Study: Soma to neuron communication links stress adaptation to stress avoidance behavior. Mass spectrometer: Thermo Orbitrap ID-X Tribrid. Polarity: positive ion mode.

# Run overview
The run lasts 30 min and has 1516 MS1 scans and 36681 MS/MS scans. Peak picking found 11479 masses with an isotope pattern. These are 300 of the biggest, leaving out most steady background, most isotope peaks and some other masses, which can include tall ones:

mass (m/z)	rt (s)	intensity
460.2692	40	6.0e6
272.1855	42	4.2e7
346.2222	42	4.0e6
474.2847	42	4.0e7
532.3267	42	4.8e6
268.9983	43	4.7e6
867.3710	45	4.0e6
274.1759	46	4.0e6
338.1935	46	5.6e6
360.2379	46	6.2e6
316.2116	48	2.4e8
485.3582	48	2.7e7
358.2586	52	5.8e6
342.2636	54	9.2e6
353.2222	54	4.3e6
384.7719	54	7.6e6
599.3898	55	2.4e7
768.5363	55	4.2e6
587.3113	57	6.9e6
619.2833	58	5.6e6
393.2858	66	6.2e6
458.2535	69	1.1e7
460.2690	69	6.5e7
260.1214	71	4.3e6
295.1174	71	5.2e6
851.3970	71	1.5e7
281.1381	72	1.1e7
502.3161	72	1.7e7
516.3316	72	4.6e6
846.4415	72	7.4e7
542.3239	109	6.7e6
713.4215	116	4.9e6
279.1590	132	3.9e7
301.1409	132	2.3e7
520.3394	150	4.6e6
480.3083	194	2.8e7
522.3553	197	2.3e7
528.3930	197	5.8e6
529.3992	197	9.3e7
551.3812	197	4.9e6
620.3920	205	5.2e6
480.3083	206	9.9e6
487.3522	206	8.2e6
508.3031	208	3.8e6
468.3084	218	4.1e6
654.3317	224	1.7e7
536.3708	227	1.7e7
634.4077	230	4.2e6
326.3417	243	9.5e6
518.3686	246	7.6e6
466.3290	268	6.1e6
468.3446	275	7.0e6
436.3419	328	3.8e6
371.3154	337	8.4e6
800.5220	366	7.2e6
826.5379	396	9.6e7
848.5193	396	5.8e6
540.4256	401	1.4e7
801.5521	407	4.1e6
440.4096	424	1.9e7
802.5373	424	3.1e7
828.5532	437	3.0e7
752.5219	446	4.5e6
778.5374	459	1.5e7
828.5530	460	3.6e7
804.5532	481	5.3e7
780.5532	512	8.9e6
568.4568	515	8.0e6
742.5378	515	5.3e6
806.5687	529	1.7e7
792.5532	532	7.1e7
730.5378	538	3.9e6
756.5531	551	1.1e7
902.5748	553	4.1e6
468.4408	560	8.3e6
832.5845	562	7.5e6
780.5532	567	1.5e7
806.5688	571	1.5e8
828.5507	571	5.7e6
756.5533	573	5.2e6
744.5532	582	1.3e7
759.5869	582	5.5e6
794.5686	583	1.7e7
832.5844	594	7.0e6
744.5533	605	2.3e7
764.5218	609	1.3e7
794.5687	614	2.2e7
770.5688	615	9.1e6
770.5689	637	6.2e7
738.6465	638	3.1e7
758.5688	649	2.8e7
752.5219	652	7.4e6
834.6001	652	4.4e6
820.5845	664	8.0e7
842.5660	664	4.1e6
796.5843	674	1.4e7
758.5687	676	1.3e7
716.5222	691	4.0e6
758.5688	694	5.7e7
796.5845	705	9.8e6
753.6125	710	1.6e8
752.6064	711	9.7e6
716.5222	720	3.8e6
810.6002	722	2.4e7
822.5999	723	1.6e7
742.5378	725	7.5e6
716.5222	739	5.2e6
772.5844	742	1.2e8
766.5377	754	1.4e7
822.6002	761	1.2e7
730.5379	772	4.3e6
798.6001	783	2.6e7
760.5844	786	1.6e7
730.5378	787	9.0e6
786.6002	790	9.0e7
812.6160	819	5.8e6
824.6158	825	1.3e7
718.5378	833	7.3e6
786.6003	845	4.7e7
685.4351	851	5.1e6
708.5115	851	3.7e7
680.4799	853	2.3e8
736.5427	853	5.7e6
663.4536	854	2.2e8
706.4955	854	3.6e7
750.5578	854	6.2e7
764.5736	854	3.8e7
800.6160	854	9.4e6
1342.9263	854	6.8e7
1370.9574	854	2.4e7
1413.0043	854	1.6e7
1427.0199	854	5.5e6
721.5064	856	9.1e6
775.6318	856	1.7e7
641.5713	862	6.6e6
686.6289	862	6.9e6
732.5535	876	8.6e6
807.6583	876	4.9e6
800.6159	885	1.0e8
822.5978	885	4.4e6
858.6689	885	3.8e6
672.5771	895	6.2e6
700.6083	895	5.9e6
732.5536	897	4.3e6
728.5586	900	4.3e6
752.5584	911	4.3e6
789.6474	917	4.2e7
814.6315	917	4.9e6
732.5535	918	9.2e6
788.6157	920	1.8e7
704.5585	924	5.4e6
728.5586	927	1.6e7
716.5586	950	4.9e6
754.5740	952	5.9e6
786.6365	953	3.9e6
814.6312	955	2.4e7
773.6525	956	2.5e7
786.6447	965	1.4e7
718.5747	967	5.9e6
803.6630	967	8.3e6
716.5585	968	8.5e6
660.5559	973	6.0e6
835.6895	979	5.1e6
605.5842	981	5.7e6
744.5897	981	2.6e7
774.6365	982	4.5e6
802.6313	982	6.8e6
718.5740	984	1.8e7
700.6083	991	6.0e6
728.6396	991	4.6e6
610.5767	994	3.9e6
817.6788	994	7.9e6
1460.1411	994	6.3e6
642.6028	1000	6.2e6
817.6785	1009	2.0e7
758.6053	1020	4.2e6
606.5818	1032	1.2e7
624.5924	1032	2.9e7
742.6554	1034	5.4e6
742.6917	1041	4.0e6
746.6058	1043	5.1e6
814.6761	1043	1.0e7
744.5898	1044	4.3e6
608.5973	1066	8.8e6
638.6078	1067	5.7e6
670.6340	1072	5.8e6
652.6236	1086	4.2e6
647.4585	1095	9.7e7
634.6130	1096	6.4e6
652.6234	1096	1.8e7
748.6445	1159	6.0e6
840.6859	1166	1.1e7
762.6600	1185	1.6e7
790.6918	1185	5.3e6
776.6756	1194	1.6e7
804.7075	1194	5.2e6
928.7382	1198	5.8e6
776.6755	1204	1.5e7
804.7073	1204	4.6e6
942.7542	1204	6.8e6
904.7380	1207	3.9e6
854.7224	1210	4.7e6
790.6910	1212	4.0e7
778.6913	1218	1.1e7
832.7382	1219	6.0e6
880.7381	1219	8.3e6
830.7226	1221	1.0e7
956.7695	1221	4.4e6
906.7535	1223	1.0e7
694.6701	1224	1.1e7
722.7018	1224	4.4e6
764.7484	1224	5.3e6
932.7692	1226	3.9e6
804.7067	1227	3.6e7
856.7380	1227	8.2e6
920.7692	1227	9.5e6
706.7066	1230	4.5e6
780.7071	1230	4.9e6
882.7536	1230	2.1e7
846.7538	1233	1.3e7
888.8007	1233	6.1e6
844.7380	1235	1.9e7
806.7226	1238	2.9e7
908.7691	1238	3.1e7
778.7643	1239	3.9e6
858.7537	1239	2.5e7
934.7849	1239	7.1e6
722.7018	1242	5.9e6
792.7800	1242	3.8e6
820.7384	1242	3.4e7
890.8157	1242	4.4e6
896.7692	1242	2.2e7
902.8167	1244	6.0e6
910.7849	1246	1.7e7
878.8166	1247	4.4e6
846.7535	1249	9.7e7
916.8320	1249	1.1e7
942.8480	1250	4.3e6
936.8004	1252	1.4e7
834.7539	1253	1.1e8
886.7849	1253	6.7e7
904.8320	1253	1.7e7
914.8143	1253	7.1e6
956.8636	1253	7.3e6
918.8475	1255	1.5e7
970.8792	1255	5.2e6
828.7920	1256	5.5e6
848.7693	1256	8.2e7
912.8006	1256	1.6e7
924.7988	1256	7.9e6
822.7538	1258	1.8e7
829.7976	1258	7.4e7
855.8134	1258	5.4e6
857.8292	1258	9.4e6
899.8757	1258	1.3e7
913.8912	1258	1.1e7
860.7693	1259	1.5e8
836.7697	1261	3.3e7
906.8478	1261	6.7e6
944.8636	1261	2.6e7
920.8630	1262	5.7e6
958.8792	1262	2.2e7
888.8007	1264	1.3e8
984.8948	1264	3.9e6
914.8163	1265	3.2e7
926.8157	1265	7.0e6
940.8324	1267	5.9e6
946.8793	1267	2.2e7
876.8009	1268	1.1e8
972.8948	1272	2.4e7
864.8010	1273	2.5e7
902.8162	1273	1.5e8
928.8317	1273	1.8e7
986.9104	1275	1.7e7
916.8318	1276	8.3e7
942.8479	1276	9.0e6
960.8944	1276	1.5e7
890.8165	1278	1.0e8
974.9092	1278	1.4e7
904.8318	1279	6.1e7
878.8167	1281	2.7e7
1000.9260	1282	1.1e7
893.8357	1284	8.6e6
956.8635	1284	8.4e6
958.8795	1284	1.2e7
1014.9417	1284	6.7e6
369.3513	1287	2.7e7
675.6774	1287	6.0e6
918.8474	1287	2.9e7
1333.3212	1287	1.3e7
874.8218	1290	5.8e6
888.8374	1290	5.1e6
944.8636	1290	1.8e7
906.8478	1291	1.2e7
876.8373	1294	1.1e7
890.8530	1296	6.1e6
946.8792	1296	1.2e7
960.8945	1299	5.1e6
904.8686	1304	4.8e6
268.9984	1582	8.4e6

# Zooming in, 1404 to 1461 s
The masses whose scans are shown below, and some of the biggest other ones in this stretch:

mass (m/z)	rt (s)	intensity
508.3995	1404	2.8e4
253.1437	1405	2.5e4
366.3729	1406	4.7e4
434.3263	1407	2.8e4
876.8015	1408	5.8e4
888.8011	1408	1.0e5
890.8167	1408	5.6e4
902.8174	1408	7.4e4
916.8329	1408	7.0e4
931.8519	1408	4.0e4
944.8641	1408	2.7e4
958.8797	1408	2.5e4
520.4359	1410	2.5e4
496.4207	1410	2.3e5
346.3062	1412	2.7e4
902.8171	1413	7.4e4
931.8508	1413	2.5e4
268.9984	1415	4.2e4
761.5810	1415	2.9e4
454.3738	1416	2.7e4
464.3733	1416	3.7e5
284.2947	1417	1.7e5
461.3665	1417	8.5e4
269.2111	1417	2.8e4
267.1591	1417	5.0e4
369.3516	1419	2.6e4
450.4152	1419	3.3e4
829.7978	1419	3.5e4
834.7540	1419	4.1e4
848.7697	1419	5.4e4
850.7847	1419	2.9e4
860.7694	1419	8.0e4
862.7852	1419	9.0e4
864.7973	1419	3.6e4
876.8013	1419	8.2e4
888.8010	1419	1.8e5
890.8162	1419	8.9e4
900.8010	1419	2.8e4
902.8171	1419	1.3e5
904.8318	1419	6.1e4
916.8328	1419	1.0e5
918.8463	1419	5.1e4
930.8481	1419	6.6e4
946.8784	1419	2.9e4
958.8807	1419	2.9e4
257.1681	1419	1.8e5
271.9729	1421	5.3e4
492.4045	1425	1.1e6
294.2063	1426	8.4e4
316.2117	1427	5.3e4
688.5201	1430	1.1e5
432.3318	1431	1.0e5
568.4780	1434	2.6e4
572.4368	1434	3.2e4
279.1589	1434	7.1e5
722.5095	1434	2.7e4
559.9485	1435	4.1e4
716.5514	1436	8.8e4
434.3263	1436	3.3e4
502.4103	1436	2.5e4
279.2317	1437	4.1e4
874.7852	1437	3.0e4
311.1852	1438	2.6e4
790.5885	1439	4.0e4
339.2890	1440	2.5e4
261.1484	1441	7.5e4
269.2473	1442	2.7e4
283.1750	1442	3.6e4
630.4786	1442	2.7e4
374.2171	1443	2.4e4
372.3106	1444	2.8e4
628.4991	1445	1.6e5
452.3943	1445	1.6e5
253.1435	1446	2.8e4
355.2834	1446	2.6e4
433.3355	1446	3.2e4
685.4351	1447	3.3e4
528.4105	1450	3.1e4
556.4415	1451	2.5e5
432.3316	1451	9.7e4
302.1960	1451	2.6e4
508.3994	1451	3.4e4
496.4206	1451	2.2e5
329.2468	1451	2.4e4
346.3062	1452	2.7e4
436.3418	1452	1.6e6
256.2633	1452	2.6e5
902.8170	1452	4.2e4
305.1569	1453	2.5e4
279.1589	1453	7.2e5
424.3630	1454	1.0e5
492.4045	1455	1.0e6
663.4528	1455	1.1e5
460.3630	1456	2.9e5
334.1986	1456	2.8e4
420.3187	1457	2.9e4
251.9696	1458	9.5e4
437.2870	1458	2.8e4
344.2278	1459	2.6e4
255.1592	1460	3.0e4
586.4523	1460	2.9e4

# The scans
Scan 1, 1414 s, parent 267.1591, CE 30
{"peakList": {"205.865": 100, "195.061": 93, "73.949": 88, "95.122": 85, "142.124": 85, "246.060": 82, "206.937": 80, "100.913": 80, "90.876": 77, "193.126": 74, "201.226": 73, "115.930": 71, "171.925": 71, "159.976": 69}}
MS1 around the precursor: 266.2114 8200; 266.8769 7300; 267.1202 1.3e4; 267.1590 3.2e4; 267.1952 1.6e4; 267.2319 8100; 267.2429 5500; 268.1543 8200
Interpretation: Tentative composition C15H23O4+. Some main peaks are unassigned, so the spectrum may be mixed. The spectrum may be mixed.

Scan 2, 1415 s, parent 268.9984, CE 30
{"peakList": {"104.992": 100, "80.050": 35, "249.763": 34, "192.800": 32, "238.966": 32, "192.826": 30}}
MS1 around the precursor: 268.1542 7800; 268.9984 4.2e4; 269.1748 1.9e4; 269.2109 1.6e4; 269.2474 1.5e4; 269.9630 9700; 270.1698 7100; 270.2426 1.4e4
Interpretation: Probably not a sample metabolite as such: salt cluster ion, C6H9O6Na4+. This scan alone may not settle the call. The spectrum may be mixed.

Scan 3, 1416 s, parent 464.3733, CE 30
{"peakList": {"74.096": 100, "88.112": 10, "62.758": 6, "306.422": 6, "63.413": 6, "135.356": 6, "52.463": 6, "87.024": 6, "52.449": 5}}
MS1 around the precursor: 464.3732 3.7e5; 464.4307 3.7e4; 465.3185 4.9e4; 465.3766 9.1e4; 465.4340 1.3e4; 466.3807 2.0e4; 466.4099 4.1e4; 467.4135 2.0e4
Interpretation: Ion formula C28H50NO4+; adduct and structure open.

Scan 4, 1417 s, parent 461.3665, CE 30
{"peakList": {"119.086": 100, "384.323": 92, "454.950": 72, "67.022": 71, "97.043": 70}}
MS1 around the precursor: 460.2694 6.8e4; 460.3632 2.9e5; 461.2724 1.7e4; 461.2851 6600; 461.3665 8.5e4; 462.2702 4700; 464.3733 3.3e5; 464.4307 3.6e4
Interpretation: Ion formula C25H50NO6+; adduct and structure open. What was isolated is the M+1 isotope of that ion.

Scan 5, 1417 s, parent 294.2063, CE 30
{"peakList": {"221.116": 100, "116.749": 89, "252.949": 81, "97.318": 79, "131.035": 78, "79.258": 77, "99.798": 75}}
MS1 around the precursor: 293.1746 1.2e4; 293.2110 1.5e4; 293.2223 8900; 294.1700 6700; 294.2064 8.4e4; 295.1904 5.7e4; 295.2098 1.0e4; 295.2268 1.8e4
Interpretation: Ion formula C17H28NO3+; adduct and structure open. This scan alone may not settle the call. Some main peaks are unassigned, so the spectrum may be mixed.

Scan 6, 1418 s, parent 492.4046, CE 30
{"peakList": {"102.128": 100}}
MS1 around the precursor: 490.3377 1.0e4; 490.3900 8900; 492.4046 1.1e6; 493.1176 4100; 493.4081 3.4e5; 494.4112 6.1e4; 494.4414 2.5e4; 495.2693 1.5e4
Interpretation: Tentative composition C30H54NO4+.

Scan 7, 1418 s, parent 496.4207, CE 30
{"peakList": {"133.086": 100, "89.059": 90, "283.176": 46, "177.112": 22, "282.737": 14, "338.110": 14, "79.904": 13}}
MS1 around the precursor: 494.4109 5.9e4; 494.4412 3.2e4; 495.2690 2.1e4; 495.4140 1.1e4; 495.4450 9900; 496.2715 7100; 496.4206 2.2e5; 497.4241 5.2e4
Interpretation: C26H58NO7+; most likely C26H54O7 as [M+NH4]+. No structure assigned.

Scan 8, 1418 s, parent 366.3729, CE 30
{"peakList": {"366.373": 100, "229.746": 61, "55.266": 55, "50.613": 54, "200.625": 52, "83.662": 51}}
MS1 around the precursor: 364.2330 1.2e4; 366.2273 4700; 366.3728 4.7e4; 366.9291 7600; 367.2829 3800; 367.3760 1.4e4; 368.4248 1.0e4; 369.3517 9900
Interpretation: Tentative composition C24H48NO+. This scan alone may not settle the call. Some main peaks are unassigned, so the spectrum may be mixed.

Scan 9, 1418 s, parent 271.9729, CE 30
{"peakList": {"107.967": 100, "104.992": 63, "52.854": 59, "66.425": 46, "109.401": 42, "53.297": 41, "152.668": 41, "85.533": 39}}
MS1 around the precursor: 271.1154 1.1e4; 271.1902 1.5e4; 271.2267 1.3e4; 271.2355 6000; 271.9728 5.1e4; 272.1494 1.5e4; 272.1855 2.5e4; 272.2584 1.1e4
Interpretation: Probably not a sample metabolite as such: salt cluster ion, C4H6NO7Na4+. The spectrum may be mixed.

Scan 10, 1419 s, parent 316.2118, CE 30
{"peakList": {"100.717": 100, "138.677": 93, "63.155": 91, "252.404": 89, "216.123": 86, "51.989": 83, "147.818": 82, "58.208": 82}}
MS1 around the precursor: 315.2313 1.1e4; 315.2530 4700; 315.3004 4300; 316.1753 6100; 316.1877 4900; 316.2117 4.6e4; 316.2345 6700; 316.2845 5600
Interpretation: Tentative composition C16H30NO5+. Some main peaks are unassigned, so the spectrum may be mixed.

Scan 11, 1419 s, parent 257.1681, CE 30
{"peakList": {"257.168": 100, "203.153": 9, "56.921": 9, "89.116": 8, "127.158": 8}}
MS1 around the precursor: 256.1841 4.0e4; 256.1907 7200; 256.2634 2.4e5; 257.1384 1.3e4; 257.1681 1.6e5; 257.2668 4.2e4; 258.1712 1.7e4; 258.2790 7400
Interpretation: Tentative composition C13H25N2OS+. This scan alone may not settle the call.

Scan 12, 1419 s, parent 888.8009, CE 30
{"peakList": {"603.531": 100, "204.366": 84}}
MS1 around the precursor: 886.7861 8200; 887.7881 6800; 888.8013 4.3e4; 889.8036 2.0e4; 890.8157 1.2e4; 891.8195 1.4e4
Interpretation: Ion formula C56H106NO6+; adduct and structure open. This scan alone may not settle the call.

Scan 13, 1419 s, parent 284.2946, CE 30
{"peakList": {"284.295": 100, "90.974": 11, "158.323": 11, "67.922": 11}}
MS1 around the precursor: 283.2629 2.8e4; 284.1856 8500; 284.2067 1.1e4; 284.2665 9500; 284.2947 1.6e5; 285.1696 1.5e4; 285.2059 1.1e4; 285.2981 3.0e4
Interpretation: Tentative composition C18H38NO+. This scan alone may not settle the call.

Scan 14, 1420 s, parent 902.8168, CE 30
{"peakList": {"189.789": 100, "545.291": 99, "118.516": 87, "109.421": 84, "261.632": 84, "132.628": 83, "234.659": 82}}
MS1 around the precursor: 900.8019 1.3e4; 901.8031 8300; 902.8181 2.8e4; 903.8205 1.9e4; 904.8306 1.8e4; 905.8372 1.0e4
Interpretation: Ion formula C57H108NO6+; adduct and structure open. This scan alone may not settle the call. Some main peaks are unassigned, so the spectrum may be mixed.

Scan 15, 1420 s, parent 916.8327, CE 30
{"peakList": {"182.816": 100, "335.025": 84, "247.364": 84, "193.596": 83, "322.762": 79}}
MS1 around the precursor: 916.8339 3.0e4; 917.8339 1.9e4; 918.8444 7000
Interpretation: Ion formula C58H110NO6+; adduct and structure open. This scan alone may not settle the call. Some main peaks are unassigned, so the spectrum may be mixed.

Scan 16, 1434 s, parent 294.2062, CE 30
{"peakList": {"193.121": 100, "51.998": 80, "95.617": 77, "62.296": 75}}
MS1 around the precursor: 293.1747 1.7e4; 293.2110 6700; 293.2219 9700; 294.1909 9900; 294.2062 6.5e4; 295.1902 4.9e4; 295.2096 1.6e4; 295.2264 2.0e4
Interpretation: Tentative composition C17H28NO3+. Some main peaks are unassigned, so the spectrum may be mixed.

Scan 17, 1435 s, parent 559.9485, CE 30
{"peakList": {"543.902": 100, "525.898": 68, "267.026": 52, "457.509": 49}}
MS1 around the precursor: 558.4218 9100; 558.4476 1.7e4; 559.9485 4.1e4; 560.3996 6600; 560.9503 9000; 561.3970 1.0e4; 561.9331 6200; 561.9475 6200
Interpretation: Likely inorganic or metal-containing ion.

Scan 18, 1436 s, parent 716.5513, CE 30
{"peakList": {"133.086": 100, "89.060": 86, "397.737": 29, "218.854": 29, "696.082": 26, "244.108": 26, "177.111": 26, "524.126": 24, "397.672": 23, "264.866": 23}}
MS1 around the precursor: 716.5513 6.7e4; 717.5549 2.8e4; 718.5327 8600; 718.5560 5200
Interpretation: Tentative composition C36H78NO12+.

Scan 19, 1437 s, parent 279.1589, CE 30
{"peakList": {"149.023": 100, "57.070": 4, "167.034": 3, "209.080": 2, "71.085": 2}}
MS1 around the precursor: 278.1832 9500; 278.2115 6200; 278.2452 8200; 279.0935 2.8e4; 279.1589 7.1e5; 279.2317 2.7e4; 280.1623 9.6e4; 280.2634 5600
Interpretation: [M+H]+ of C16H22O4; best candidate, uncertain: MEHP, CCCCC(CC)COC(=O)c1ccccc1C(=O)O. Class: Benzene and substituted derivatives.
Structure candidates for C16H22O4 [M+H]+, most likely first: 0.66 MEHP, CCCCC(CC)COC(=O)c1ccccc1C(=O)O; 0.04 Octyl hydrogen phthalate, CCCCCCCCOC(=O)c1ccccc1C(=O)O; 0.30 other

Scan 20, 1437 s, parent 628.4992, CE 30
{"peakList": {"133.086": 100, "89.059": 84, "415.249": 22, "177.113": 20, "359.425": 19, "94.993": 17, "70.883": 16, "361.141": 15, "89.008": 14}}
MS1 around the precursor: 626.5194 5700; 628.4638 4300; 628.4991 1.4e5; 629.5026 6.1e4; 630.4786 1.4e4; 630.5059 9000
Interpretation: Tentative composition C32H70NO10+. This scan alone may not settle the call.
Structure candidates for C32H66O10 [M+NH4]+, most likely first: 0.17 CCCCCCCCCCCCCCOCCOCCOCCOCCOCCOCCOCCOCCOCCO; 0.06 CCCCCCCOCCOCCOCCOCCOCCOCCOCCOCCOCCOCCCCCCC; 0.04 CCCCCCCCOCCOCCOCCOCCOCCOCCOCCOCCOCCOCCCCCC; 0.73 other

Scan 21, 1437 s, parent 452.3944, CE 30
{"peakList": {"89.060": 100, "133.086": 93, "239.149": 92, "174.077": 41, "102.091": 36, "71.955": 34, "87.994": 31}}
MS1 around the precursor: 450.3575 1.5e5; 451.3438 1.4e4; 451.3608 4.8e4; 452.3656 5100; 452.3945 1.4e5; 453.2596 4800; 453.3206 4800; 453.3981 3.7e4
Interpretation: Ion formula C24H54NO6+; adduct and structure open.

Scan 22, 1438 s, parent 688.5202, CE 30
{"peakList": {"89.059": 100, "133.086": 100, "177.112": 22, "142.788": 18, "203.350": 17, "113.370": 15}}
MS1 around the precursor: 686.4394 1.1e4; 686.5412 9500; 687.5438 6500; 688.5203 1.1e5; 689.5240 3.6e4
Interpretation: C34H74NO12+; most likely C34H70O12 as [M+NH4]+. No structure assigned. Class: Organooxygen compounds.
Structure candidates for C34H70O12 [M+NH4]+, most likely first: 0.36 CCCCCCCCCCCCOCCOCCOCCOCCOCCOCCOCCOCCOCCOCCOCCO; 0.04 CCCCCCCCCCC(C)OCCOCCOCCOCCOCCOCCOCCOCCOCCOCCOCCO (in silico); 0.60 other

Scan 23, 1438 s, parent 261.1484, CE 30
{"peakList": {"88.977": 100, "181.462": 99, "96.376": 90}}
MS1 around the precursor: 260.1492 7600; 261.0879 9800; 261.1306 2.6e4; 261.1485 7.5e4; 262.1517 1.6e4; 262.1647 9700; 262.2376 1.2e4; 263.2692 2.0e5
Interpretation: Ion formula C16H21O3+; adduct and structure open. Another ion of the same compound would help confirm this. Some main peaks are unassigned, so the spectrum may be mixed.

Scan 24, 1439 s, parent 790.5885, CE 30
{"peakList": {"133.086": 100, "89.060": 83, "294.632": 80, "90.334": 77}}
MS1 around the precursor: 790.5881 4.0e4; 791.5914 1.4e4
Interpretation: Tentative composition C39H84NO14+.
Structure candidates for C39H80O14 [M+NH4]+, most likely first: 0.20 CCCCCCCCCCCCCOCCOCCOCCOCCOCCOCCOCCOCCOCCOCCOCCOCCOCCO; 0.03 CC(C)CCCCCCCCCCOCCOCCOCCOCCOCCOCCOCCOCCOCCOCCOCCOCCOCCO; 0.77 other

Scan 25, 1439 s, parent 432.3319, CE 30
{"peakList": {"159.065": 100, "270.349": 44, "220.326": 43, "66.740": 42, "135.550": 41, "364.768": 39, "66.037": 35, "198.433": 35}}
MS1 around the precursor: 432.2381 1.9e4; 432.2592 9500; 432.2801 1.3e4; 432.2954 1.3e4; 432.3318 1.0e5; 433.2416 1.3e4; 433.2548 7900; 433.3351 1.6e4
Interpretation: Ion formula C23H46NO6+; adduct and structure open. This scan alone may not settle the call. Some main peaks are unassigned, so the spectrum may be mixed.

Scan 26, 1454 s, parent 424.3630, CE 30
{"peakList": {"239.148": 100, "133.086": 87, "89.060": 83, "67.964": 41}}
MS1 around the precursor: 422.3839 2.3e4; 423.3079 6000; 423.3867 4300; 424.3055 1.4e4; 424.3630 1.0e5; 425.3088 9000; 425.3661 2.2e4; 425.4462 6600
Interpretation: Tentatively Laureth-5, CCCCCCCCCCCCOCCOCCOCCOCCOCCO or a related isomer (C22H46O6, [M+NH4]+).

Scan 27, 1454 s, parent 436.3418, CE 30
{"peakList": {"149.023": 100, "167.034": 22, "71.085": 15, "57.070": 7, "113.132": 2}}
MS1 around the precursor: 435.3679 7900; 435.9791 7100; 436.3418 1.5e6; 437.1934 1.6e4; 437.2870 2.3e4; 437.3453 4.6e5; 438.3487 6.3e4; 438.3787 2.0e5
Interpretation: C26H46NO4+; most likely C26H42O4 as [M+NH4]+. No structure assigned. Class: Benzene and substituted derivatives.
Structure candidates for C26H42O4 [M+NH4]+, most likely first: 0.11 Dinonyl phthalate, CCCCCCCCCOC(=O)c1ccccc1C(=O)OCCCCCCCCC; 0.05 Octyl decyl phthalate, CCCCCCCCCCOC(=O)c1ccccc1C(=O)OCCCCCCCC; 0.04 1-O-heptyl 2-O-undecyl benzene-1,2-dicarboxylate, CCCCCCCCCCCOC(=O)c1ccccc1C(=O)OCCCCCCC; 0.03 bis(2-ethylheptyl) benzene-1,2-dicarboxylate, CCCCCC(CC)COC(=O)c1ccccc1C(=O)OCC(CC)CCCCC; 0.77 other

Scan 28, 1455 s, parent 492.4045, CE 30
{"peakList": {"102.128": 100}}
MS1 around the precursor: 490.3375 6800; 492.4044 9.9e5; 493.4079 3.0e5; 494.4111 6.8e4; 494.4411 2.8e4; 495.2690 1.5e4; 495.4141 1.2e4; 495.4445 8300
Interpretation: Tentative composition C30H54NO4+.

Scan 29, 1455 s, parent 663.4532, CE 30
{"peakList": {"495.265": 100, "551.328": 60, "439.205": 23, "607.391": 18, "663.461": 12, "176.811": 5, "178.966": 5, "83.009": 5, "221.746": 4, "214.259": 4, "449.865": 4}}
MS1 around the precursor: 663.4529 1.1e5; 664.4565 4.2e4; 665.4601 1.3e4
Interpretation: [M+H]+ of C42H63O4P, probably Tris(2,4-di-tert-butylphenyl)phosphate, CC(C)(C)c1ccc(OP(=O)(Oc2ccc(C(C)(C)C)cc2C(C)(C)C)Oc2ccc(C(C)(C)C)cc2C(C)(C)C)c(C(C)(C)C)c1.
Structure candidates for C42H63O4P [M+H]+, most likely first: 0.79 Tris(2,4-di-tert-butylphenyl)phosphate, CC(C)(C)c1ccc(OP(=O)(Oc2ccc(C(C)(C)C)cc2C(C)(C)C)Oc2ccc(C(C)(C)C)cc2C(C)(C)C)c(C(C)(C)C)c1; 0.04 tris(3,5-ditert-butylphenyl) phosphate, CC(C)(C)c1cc(OP(=O)(Oc2cc(C(C)(C)C)cc(C(C)(C)C)c2)Oc2cc(C(C)(C)C)cc(C(C)(C)C)c2)cc(C(C)(C)C)c1; 0.17 other

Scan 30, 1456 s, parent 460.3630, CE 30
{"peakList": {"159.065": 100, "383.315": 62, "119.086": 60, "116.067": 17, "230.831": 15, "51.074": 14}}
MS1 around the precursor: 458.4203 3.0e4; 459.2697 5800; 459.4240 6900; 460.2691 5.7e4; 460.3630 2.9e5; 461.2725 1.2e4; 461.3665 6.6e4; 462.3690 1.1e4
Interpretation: Tentative composition C25H50NO6+.

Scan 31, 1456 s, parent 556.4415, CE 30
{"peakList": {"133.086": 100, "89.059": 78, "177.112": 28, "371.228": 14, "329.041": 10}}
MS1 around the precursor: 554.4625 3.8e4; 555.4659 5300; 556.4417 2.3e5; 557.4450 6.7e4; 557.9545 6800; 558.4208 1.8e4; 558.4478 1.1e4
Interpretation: Likely Octaethylene glycol monododecyl ether, CCCCCCCCCCCCOCCOCCOCCOCCOCCOCCOCCOCCO or a close isomer (C28H58O9, [M+NH4]+). Class: Organooxygen compounds.

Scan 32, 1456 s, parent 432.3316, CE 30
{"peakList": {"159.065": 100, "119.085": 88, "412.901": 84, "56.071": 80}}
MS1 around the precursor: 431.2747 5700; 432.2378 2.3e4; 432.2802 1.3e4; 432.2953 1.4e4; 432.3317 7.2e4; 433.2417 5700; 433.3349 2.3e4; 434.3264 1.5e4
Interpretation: Tentative composition C23H46NO6+.

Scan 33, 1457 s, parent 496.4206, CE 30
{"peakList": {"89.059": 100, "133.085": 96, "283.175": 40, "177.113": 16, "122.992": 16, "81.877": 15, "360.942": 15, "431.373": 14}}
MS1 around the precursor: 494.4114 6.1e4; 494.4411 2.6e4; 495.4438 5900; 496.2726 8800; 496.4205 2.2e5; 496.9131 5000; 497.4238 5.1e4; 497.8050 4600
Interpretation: C26H58NO7+; most likely C26H54O7 as [M+NH4]+. No structure assigned.

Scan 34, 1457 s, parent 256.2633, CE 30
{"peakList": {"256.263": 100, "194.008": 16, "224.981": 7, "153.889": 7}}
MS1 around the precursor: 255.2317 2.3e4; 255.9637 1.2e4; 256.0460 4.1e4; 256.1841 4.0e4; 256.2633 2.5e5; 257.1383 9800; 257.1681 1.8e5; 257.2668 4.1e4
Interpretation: Tentative composition C16H34NO+. This scan alone may not settle the call.

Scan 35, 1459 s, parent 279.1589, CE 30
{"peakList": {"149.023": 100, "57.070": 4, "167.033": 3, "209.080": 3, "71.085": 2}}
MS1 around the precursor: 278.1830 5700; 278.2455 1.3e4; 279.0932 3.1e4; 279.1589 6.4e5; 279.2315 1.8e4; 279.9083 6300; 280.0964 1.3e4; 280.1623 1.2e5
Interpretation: [M+H]+ of C16H22O4; best candidate, uncertain: MEHP, CCCCC(CC)COC(=O)c1ccccc1C(=O)O.
Structure candidates for C16H22O4 [M+H]+, most likely first: 0.66 MEHP, CCCCC(CC)COC(=O)c1ccccc1C(=O)O; 0.04 Octyl hydrogen phthalate, CCCCCCCCOC(=O)c1ccccc1C(=O)O; 0.30 other

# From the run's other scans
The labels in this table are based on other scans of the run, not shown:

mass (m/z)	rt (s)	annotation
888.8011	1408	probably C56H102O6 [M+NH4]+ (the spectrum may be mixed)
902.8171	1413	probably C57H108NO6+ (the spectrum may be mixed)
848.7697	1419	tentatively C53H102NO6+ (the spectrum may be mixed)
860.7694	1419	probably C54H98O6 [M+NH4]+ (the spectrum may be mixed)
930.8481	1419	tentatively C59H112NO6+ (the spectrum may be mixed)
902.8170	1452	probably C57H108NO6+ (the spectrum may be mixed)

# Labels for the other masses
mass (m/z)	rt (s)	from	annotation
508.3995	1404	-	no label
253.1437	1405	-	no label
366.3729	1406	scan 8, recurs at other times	tentatively C24H48NO+ (the spectrum may be mixed) (perhaps background, or a peak's tail)
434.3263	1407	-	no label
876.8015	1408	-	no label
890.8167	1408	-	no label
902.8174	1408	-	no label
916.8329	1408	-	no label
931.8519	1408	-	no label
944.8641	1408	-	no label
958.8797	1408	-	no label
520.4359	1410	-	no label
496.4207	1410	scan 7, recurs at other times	probably C26H54O7 [M+NH4]+ (perhaps background, or a peak's tail)
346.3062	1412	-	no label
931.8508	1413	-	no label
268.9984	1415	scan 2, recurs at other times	probably a salt cluster ion (perhaps background, or a peak's tail)
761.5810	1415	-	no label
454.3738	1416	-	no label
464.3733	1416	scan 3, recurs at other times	C28H50NO4+ (perhaps background, or a peak's tail)
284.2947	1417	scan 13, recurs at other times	tentatively C18H38NO+ (perhaps background, or a peak's tail)
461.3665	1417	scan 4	perhaps an isotope peak of C25H50NO6+
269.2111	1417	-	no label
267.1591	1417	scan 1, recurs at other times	tentatively C15H23O4+ (the spectrum may be mixed) (perhaps background, or a peak's tail)
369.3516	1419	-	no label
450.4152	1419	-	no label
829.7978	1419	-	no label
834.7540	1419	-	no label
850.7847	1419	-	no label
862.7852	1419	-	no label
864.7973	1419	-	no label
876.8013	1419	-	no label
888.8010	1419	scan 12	probably C56H106NO6+
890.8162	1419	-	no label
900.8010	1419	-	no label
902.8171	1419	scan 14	probably C57H108NO6+ (the spectrum may be mixed)
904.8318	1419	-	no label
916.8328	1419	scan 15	probably C58H110NO6+ (the spectrum may be mixed)
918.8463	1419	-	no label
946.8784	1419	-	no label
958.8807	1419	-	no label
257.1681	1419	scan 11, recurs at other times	tentatively C13H25N2OS+ (perhaps background, or a peak's tail)
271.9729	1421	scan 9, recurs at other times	probably a salt cluster ion (perhaps background, or a peak's tail)
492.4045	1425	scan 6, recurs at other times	tentatively C30H54NO4+ (perhaps background, or a peak's tail)
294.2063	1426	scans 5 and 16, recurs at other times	probably C17H28NO3+ (the spectrum may be mixed) (perhaps background, or a peak's tail)
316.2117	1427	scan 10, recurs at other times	tentatively C16H30NO5+ (the spectrum may be mixed) (perhaps background, or a peak's tail)
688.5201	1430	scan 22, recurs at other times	probably C34H70O12 [M+NH4]+ (perhaps background, or a peak's tail)
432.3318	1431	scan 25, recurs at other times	probably C23H46NO6+ (the spectrum may be mixed) (perhaps background, or a peak's tail)
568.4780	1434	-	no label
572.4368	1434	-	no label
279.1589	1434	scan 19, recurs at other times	tentatively MEHP, C16H22O4 [M+H]+, usually a lab contaminant (perhaps background, or a peak's tail)
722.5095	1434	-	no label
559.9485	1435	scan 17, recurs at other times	probably an inorganic or metal-containing ion (perhaps background, or a peak's tail)
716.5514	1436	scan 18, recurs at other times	tentatively C36H78NO12+ (perhaps background, or a peak's tail)
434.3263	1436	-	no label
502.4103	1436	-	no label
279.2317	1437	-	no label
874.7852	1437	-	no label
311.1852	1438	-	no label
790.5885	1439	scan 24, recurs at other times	tentatively C39H84NO14+ (perhaps background, or a peak's tail)
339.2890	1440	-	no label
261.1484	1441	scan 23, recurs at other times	probably C16H21O3+ (the spectrum may be mixed) (perhaps background, or a peak's tail)
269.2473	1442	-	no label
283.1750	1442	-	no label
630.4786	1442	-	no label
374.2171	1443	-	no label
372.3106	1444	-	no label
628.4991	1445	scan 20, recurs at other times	tentatively C32H70NO10+ (perhaps background, or a peak's tail)
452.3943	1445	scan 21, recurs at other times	C24H54NO6+ (perhaps background, or a peak's tail)
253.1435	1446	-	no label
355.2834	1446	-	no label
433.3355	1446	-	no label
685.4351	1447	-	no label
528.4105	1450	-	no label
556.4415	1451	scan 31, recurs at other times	likely Octaethylene glycol monododecyl ether or an isomer, C28H58O9 [M+NH4]+, usually a lab contaminant (perhaps background, or a peak's tail)
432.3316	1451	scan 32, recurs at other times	tentatively C23H46NO6+ (perhaps background, or a peak's tail)
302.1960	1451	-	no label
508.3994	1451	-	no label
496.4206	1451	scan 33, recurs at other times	probably C26H54O7 [M+NH4]+ (perhaps background, or a peak's tail)
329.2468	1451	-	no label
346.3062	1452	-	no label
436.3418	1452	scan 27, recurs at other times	probably C26H42O4 [M+NH4]+ (perhaps background, or a peak's tail)
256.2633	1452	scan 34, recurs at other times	tentatively C16H34NO+ (perhaps background, or a peak's tail)
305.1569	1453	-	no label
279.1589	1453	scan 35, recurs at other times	tentatively MEHP, C16H22O4 [M+H]+, usually a lab contaminant (perhaps background, or a peak's tail)
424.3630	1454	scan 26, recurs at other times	tentatively Laureth-5 or an isomer, C22H46O6 [M+NH4]+, usually a lab contaminant (perhaps background, or a peak's tail)
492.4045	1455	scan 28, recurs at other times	tentatively C30H54NO4+ (perhaps background, or a peak's tail)
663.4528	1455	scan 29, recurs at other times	likely Tris(2,4-di-tert-butylphenyl)phosphate, C42H63O4P [M+H]+, usually a lab contaminant (perhaps background, or a peak's tail)
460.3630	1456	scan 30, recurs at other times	tentatively C25H50NO6+ (perhaps background, or a peak's tail)
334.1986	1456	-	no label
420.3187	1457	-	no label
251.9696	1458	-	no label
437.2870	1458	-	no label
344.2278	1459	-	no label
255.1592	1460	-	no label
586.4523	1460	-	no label